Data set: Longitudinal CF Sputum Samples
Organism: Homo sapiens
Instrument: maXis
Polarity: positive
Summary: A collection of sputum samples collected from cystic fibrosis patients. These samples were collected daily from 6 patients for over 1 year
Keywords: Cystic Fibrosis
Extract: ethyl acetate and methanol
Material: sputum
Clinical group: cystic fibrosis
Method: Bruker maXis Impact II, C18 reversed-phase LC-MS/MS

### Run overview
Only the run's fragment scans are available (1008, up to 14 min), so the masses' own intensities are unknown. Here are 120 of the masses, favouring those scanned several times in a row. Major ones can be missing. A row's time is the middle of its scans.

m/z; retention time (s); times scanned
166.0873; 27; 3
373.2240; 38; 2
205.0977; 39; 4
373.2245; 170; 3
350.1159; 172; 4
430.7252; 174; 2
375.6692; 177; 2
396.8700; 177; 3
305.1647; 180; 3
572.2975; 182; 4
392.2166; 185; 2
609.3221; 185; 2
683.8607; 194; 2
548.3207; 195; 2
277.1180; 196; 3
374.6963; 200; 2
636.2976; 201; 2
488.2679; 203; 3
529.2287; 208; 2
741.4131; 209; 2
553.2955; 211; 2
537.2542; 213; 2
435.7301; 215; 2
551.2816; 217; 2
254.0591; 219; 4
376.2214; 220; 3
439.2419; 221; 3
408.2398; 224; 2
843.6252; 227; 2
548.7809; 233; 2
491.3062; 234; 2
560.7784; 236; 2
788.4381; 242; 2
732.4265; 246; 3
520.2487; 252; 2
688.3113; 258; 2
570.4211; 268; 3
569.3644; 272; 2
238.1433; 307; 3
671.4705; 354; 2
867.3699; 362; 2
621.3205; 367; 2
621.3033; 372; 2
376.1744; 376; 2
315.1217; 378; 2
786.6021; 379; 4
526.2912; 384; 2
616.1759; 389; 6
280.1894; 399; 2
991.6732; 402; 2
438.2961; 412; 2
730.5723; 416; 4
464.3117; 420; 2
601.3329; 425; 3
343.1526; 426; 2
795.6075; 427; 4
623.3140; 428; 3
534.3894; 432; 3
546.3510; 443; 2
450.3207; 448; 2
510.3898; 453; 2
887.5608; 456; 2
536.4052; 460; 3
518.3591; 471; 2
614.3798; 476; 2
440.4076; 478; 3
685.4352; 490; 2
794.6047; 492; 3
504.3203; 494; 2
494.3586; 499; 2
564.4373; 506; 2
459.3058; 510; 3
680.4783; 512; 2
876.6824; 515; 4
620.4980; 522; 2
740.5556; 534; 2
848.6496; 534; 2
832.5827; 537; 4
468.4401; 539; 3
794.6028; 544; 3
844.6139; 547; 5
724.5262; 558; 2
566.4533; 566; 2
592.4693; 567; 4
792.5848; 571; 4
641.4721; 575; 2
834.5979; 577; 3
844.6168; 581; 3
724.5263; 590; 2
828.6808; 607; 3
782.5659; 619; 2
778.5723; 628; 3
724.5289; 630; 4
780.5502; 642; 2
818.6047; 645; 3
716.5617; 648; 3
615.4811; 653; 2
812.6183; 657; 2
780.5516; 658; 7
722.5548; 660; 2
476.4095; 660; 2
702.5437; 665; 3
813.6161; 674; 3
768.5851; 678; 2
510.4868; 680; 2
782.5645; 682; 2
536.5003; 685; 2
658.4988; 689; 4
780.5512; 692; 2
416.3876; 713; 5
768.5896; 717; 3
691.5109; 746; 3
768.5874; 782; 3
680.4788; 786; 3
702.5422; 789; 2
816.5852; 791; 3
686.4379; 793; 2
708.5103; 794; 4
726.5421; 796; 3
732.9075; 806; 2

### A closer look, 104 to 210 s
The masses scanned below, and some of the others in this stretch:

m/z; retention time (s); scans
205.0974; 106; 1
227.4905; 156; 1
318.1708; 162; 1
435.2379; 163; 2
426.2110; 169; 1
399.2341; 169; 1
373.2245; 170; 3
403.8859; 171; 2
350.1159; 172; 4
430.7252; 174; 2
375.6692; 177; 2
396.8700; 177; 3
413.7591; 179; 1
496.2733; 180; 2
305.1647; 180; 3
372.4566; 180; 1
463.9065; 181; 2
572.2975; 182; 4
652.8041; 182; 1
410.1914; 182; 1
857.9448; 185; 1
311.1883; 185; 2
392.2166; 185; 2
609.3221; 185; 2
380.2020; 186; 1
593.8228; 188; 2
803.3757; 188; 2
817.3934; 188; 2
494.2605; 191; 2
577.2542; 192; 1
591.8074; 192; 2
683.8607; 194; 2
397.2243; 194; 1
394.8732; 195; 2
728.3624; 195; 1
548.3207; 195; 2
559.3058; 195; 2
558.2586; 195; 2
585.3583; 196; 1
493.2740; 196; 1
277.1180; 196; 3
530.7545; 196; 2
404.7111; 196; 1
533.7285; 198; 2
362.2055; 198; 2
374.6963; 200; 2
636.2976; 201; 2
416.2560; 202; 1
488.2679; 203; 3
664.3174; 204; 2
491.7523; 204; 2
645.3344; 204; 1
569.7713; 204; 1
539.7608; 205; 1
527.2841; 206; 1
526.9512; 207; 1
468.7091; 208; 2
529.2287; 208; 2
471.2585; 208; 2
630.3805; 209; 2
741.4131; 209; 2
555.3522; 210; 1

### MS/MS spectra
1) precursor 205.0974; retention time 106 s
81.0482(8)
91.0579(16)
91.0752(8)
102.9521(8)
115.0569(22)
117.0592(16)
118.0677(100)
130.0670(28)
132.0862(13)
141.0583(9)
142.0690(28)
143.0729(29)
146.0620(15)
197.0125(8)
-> The ion is C11H13N2O2+. This scan alone may not settle the call. Some main peaks are unassigned, so the spectrum may be mixed.

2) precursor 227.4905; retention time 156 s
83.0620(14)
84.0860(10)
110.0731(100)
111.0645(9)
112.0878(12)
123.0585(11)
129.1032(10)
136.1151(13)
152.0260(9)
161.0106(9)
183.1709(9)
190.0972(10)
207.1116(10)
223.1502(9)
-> Unknown.

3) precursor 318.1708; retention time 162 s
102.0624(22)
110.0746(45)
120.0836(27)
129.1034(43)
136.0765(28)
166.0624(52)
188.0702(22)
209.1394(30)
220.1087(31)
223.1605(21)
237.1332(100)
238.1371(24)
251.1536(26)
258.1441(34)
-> Best ion formula, uncertain: C18H24NO4+.

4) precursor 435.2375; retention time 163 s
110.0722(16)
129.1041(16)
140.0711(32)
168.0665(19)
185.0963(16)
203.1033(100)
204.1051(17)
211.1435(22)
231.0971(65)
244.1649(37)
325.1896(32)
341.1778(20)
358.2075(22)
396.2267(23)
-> Reads as magnesium adduct ion (MgC15H38N3O8Na+).

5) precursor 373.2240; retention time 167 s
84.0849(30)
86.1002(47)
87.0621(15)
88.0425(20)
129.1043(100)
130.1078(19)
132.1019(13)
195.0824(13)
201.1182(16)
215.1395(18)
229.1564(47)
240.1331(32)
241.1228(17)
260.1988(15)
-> Not annotated.

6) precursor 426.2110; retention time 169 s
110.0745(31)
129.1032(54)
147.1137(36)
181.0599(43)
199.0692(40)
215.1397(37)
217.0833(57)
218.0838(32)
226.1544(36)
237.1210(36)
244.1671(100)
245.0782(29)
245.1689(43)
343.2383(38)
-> Best ion formula, uncertain: C22H28N5O4+. This scan alone may not settle the call.
Fragment ions: 245.0782 = C14H13O4+ (C8H15N5 lost); 237.1210 = C12H17N2O3+ (C10H11N3O lost); 226.1544 = C11H20N3O2+; 215.1397 = C10H19N2O3+; 181.0599 = C8H9N2O3+; 147.1137 = C6H15N2O2+; 129.1032 = C6H13N2O+

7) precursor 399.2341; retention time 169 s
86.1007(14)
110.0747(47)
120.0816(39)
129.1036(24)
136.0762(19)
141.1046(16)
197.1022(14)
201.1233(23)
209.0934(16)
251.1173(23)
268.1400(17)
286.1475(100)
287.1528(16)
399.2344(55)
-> C17H31N6O5+; most likely C17H30N6O5 as [M+H]+. No structure assigned. This scan alone may not settle the call.
Fragment ions: 399.2344 = C17H31N6O5+ (precursor); 286.1475 = C11H20N5O4+ (C6H11NO lost); 268.1400 = C11H18N5O3+ (C6H13NO2 lost); 201.1233 = C9H17N2O3+ (C8H14N4O2 lost); 197.1022 = C8H13N4O2+; 136.0762 = C8H10NO+; 129.1036 = C6H13N2O+; 120.0816 = C8H10N+

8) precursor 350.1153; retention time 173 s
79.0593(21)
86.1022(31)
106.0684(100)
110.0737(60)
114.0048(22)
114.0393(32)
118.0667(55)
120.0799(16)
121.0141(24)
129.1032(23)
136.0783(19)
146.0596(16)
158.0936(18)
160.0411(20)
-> Tentatively Ampicillin, CC1(C)SC2C(NC(=O)C(N)c3ccccc3)C(=O)N2C1C(=O)O or a related isomer (C16H19N3O4S, [M+H]+).
Fragment ions: 160.0411 = C6H10NO2S+ (C10H10N2O2 lost); 146.0596 = C9H8NO+; 136.0783 = C5H14NOS+; 129.1032 = C6H13N2O+; 120.0799 = C8H10N+; 106.0684 = C4H12NS+

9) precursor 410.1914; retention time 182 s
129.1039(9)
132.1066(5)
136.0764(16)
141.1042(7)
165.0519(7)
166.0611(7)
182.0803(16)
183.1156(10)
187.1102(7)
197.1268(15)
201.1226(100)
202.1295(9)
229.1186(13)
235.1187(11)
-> Best ion formula, uncertain: C19H28N3O7+.
Possible structures for C19H27N3O7 [M+H]+ (probability): Asp-Ile-Tyr, CCC(C)C(NC(=O)C(N)CC(=O)O)C(=O)NC(Cc1ccc(O)cc1)C(=O)O, p=0.20; Asp-Leu-Tyr, CC(C)CC(NC(=O)C(N)CC(=O)O)C(=O)NC(Cc1ccc(O)cc1)C(=O)O, p=0.11; Leu-Asp-Tyr, CC(C)CC(N)C(=O)NC(CC(=O)O)C(=O)NC(Cc1ccc(O)cc1)C(=O)O, p=0.06; Val-Glu-Tyr, CC(C)C(N)C(=O)NC(CCC(=O)O)C(=O)NC(Cc1ccc(O)cc1)C(=O)O, p=0.04; Glu-Val-Tyr, CC(C)C(NC(=O)C(N)CCC(=O)O)C(=O)NC(Cc1ccc(O)cc1)C(=O)O, p=0.03; something else, p=0.56
Fragment ions: 235.1187 = C10H19O6+ (C9H9N3O lost); 229.1186 = C10H17N2O4+ (C9H11NO3 lost); 201.1226 = C9H17N2O3+; 197.1268 = C10H17N2O2+; 187.1102 = C13H15O+; 183.1156 = C14H15+; 182.0803 = C9H12NO3+; 166.0611 = C7H8N3O2+; 165.0519 = C4H9N2O5+; 136.0764 = C8H10NO+

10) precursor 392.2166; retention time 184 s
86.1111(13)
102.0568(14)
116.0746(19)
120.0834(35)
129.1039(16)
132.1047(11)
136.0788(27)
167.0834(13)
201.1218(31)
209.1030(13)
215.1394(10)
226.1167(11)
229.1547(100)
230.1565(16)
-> Best ion formula, uncertain: C20H30N3O5+. This scan alone may not settle the call.
Possible structures for C20H29N3O5 [M+H]+ (probability): Tyr-Pro-Ile, CCC(C)C(NC(=O)C1CCCN1C(=O)C(N)Cc1ccc(O)cc1)C(=O)O, p=0.15; Tyr-Pro-Leu, CC(C)CC(NC(=O)C1CCCN1C(=O)C(N)Cc1ccc(O)cc1)C(=O)O, p=0.08; something else, p=0.77
Fragment ions: 229.1547 = C11H21N2O3+ (C9H9NO2 lost); 226.1167 = C10H16N3O3+ (C10H14O2 lost); 215.1394 = C10H19N2O3+ (C10H11NO2 lost); 201.1218 = C9H17N2O3+ (C11H13NO2 lost); 167.0834 = C13H11+

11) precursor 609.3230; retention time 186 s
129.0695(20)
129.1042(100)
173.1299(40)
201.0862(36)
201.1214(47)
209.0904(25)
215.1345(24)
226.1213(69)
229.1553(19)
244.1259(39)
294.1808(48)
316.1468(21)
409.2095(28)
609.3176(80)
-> C28H45N6O9+; most likely C28H44N6O9 as [M+H]+. No structure assigned. This scan alone may not settle the call.
Possible structures for C28H44N6O9 [M+H]+ (probability): CC(C)CC(NC(=O)C(N)CO)C(=O)NC(CC(=O)O)C(=O)NC(CCCCN)C(=O)NC(Cc1ccccc1)C(=O)O (in silico), p=0.05; CCC(C)C(NC(=O)C(N)CO)C(=O)NC(CC(=O)O)C(=O)NC(CCCCN)C(=O)NC(Cc1ccccc1)C(=O)O (in silico), p=0.05; something else, p=0.90
Fragment ions: 609.3176 = C28H45N6O9+ (precursor); 409.2095 = C19H29N4O6+; 294.1808 = C15H24N3O3+; 229.1553 = C11H21N2O3+; 226.1213 = C15H16NO+; 209.0904 = C10H13N2O3+; 173.1299 = C8H17N2O2+; 129.0695 = C10H9+

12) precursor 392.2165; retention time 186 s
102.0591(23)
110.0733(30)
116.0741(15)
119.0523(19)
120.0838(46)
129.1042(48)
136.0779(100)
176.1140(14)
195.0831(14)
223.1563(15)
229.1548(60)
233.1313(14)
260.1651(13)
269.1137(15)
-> Best ion formula, uncertain: C20H30N3O5+. This scan alone may not settle the call.

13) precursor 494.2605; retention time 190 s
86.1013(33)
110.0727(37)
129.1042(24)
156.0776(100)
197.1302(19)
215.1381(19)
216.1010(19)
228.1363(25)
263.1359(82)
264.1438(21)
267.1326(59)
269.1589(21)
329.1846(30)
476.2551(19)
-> Best ion formula, uncertain: C23H36N5O7+. This scan alone may not settle the call.
Fragment ions: 267.1326 = C13H19N2O4+; 216.1010 = C13H14NO2+; 215.1381 = C10H19N2O3+

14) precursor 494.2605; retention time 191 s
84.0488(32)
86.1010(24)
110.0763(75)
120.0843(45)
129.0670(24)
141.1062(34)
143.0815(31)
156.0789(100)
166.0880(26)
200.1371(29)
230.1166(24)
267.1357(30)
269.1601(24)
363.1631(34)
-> Best ion formula, uncertain: C23H36N5O7+. This scan alone may not settle the call.
Fragment ions: 363.1631 = C17H23N4O5+ (C6H13NO2 lost); 230.1166 = C14H16NO2+; 200.1371 = C9H18N3O2+; 156.0789 = C11H10N+; 143.0815 = C6H11N2O2+; 129.0670 = C5H9N2O2+

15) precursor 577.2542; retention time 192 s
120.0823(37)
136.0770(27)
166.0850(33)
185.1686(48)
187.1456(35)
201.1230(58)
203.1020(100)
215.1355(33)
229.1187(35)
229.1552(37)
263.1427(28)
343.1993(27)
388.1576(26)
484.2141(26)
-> Best formula C33H34F2N2O5 as [M+H]+; not identified further.
Fragment ions: 229.1552 = C11H21N2O3+; 215.1355 = C11H17F2N2+; 203.1020 = C8H15N2O4+; 201.1230 = C9H17N2O3+; 185.1686 = C12H22F+

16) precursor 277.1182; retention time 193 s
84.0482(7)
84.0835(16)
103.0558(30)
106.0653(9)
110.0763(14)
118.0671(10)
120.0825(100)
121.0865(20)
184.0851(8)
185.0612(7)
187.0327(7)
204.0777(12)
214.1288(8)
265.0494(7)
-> Best ion formula, uncertain: C14H17N2O4+. This scan alone may not settle the call. Some main peaks are unassigned, so the spectrum may be mixed.

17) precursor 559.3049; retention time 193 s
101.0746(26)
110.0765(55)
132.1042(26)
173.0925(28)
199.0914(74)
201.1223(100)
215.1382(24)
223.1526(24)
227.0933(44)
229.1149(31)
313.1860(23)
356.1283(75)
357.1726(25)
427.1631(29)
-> Best ion formula, uncertain: C24H43N6O9+. This scan alone may not settle the call.
Fragment ions: 229.1149 = C5H17N4O6+; 215.1382 = C10H19N2O3+; 201.1223 = C9H17N2O3+; 173.0925 = C7H13N2O3+

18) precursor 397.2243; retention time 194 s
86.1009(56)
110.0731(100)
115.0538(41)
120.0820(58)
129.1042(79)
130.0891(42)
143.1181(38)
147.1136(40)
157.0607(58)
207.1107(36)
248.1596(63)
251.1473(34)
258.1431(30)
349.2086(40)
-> Not annotated.

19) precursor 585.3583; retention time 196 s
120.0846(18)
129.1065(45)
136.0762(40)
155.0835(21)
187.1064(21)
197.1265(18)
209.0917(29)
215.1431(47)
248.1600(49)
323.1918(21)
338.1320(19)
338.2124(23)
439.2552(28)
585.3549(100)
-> No annotation.

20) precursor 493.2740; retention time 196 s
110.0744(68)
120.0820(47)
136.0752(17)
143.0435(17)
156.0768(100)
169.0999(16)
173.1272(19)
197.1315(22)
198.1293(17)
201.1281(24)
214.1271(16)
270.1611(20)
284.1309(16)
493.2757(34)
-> By mass alone: 143.0435 C5H7N2O3+.

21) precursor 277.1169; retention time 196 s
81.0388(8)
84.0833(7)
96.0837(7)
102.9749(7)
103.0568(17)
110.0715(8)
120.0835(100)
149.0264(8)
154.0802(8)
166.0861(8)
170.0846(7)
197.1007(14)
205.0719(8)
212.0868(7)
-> Best ion formula, uncertain: C14H17N2O4+. This scan alone may not settle the call. Some main peaks are unassigned, so the spectrum may be mixed.

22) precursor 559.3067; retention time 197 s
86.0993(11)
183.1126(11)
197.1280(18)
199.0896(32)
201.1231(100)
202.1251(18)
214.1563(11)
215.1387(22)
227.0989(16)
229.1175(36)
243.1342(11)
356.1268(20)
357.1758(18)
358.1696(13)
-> Best ion formula, uncertain: C24H43N6O9+. This scan alone may not settle the call.
Fragment ions: 358.1696 = C14H24N5O6+; 227.0989 = C5H15N4O6+; 215.1387 = C10H19N2O3+; 201.1231 = C9H17N2O3+; 197.1280 = C10H17N2O2+; 183.1126 = C9H15N2O2+

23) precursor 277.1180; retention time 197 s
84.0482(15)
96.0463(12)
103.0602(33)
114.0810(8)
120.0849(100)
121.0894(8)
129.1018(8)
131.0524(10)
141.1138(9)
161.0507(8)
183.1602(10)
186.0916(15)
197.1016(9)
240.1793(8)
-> Best ion formula, uncertain: C14H17N2O4+. Some main peaks are unassigned, so the spectrum may be mixed.

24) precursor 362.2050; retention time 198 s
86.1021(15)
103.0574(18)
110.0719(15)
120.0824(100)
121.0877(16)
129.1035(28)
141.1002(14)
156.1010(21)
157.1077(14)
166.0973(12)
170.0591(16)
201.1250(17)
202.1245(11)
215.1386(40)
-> C19H28N3O4+; most likely C19H27N3O4 as [M+H]+. No structure assigned. This scan alone may not settle the call.
Possible structures (probability): Phe-Pro-Val, CC(C)C(NC(=O)C1CCCN1C(=O)C(N)Cc1ccccc1)C(=O)O as [M+H]+, p=0.11; Phe-Ile-Thr, CCC(C)C(NC(=O)C(N)Cc1ccccc1)C(=O)NC(C(=O)O)C(C)O as [M+H-H2O]+, p=0.03; something else, p=0.86
Fragment ions: 215.1386 = C10H19N2O3+ (C9H9NO lost); 202.1245 = C13H16NO+ (C6H12N2O3 lost); 170.0591 = C11H8NO+ (C8H20N2O3 lost); 166.0973 = C8H12N3O+ (C11H16O3 lost); 156.1010 = C8H14NO2+; 141.1002 = C7H13N2O+; 129.1035 = C6H13N2O+; 120.0824 = C8H10N+; 110.0719 = C5H8N3+

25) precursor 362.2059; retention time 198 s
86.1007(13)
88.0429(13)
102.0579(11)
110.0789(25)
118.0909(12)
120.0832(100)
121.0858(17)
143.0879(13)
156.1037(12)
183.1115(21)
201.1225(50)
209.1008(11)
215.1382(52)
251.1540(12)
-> The ion is C19H28N3O4+. This scan alone may not settle the call. Some main peaks are unassigned, so the spectrum may be mixed.

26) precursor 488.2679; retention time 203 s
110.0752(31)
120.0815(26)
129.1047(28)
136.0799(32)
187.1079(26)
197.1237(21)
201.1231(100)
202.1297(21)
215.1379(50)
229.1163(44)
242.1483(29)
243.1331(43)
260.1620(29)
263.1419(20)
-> C21H38N5O8+; most likely C21H37N5O8 as [M+H]+. No structure assigned. This scan alone may not settle the call.
Fragment ions: 243.1331 = C11H19N2O4+; 242.1483 = C11H20N3O3+; 215.1379 = C10H19N2O3+; 202.1297 = C7H16N5O2+; 201.1231 = C9H17N2O3+; 197.1237 = C5H17N4O4+; 187.1079 = C8H15N2O3+; 120.0815 = C8H10N+

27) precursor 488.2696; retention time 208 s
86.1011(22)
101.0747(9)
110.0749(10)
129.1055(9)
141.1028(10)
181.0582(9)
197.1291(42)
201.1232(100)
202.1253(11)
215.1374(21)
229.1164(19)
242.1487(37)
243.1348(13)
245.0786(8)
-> C21H38N5O8+; most likely C21H37N5O8 as [M+H]+. No structure assigned.
Fragment ions: 242.1487 = C11H20N3O3+; 215.1374 = C10H19N2O3+; 201.1232 = C9H17N2O3+; 197.1291 = C10H17N2O2+; 141.1028 = C7H13N2O+

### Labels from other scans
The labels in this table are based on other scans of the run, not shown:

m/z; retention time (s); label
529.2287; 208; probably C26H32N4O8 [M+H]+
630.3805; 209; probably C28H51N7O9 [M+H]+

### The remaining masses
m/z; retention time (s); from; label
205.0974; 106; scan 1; probably C11H13N2O2+ (the spectrum may be mixed)
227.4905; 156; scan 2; no label
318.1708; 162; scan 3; tentatively C18H24NO4+
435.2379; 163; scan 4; probably a magnesium adduct ion
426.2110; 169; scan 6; tentatively C22H28N5O4+
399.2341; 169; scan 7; probably C17H30N6O5 [M+H]+
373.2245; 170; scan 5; no label
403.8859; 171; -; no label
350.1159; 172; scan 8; tentatively Ampicillin or an isomer, C16H19N3O4S [M+H]+
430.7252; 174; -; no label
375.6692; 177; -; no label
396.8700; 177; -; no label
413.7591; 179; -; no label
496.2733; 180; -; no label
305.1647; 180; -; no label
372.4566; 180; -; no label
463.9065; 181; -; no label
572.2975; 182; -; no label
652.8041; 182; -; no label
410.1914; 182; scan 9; tentatively C19H28N3O7+
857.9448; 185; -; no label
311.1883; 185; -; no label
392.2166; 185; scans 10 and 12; tentatively C20H30N3O5+
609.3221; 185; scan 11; probably C28H44N6O9 [M+H]+
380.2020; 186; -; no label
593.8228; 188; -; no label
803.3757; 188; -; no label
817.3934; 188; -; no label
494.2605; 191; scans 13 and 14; tentatively C23H36N5O7+
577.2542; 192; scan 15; probably C33H34F2N2O5 [M+H]+
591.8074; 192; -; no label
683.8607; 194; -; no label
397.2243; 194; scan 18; no label
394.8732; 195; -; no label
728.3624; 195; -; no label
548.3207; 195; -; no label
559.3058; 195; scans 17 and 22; tentatively C24H43N6O9+
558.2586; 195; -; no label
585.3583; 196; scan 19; no label
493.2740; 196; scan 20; no label
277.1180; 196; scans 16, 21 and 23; tentatively C14H17N2O4+ (the spectrum may be mixed)
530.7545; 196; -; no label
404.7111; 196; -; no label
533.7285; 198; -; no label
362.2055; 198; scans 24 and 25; probably C19H27N3O4 [M+H]+
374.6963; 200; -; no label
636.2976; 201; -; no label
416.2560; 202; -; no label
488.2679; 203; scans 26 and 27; probably C21H37N5O8 [M+H]+
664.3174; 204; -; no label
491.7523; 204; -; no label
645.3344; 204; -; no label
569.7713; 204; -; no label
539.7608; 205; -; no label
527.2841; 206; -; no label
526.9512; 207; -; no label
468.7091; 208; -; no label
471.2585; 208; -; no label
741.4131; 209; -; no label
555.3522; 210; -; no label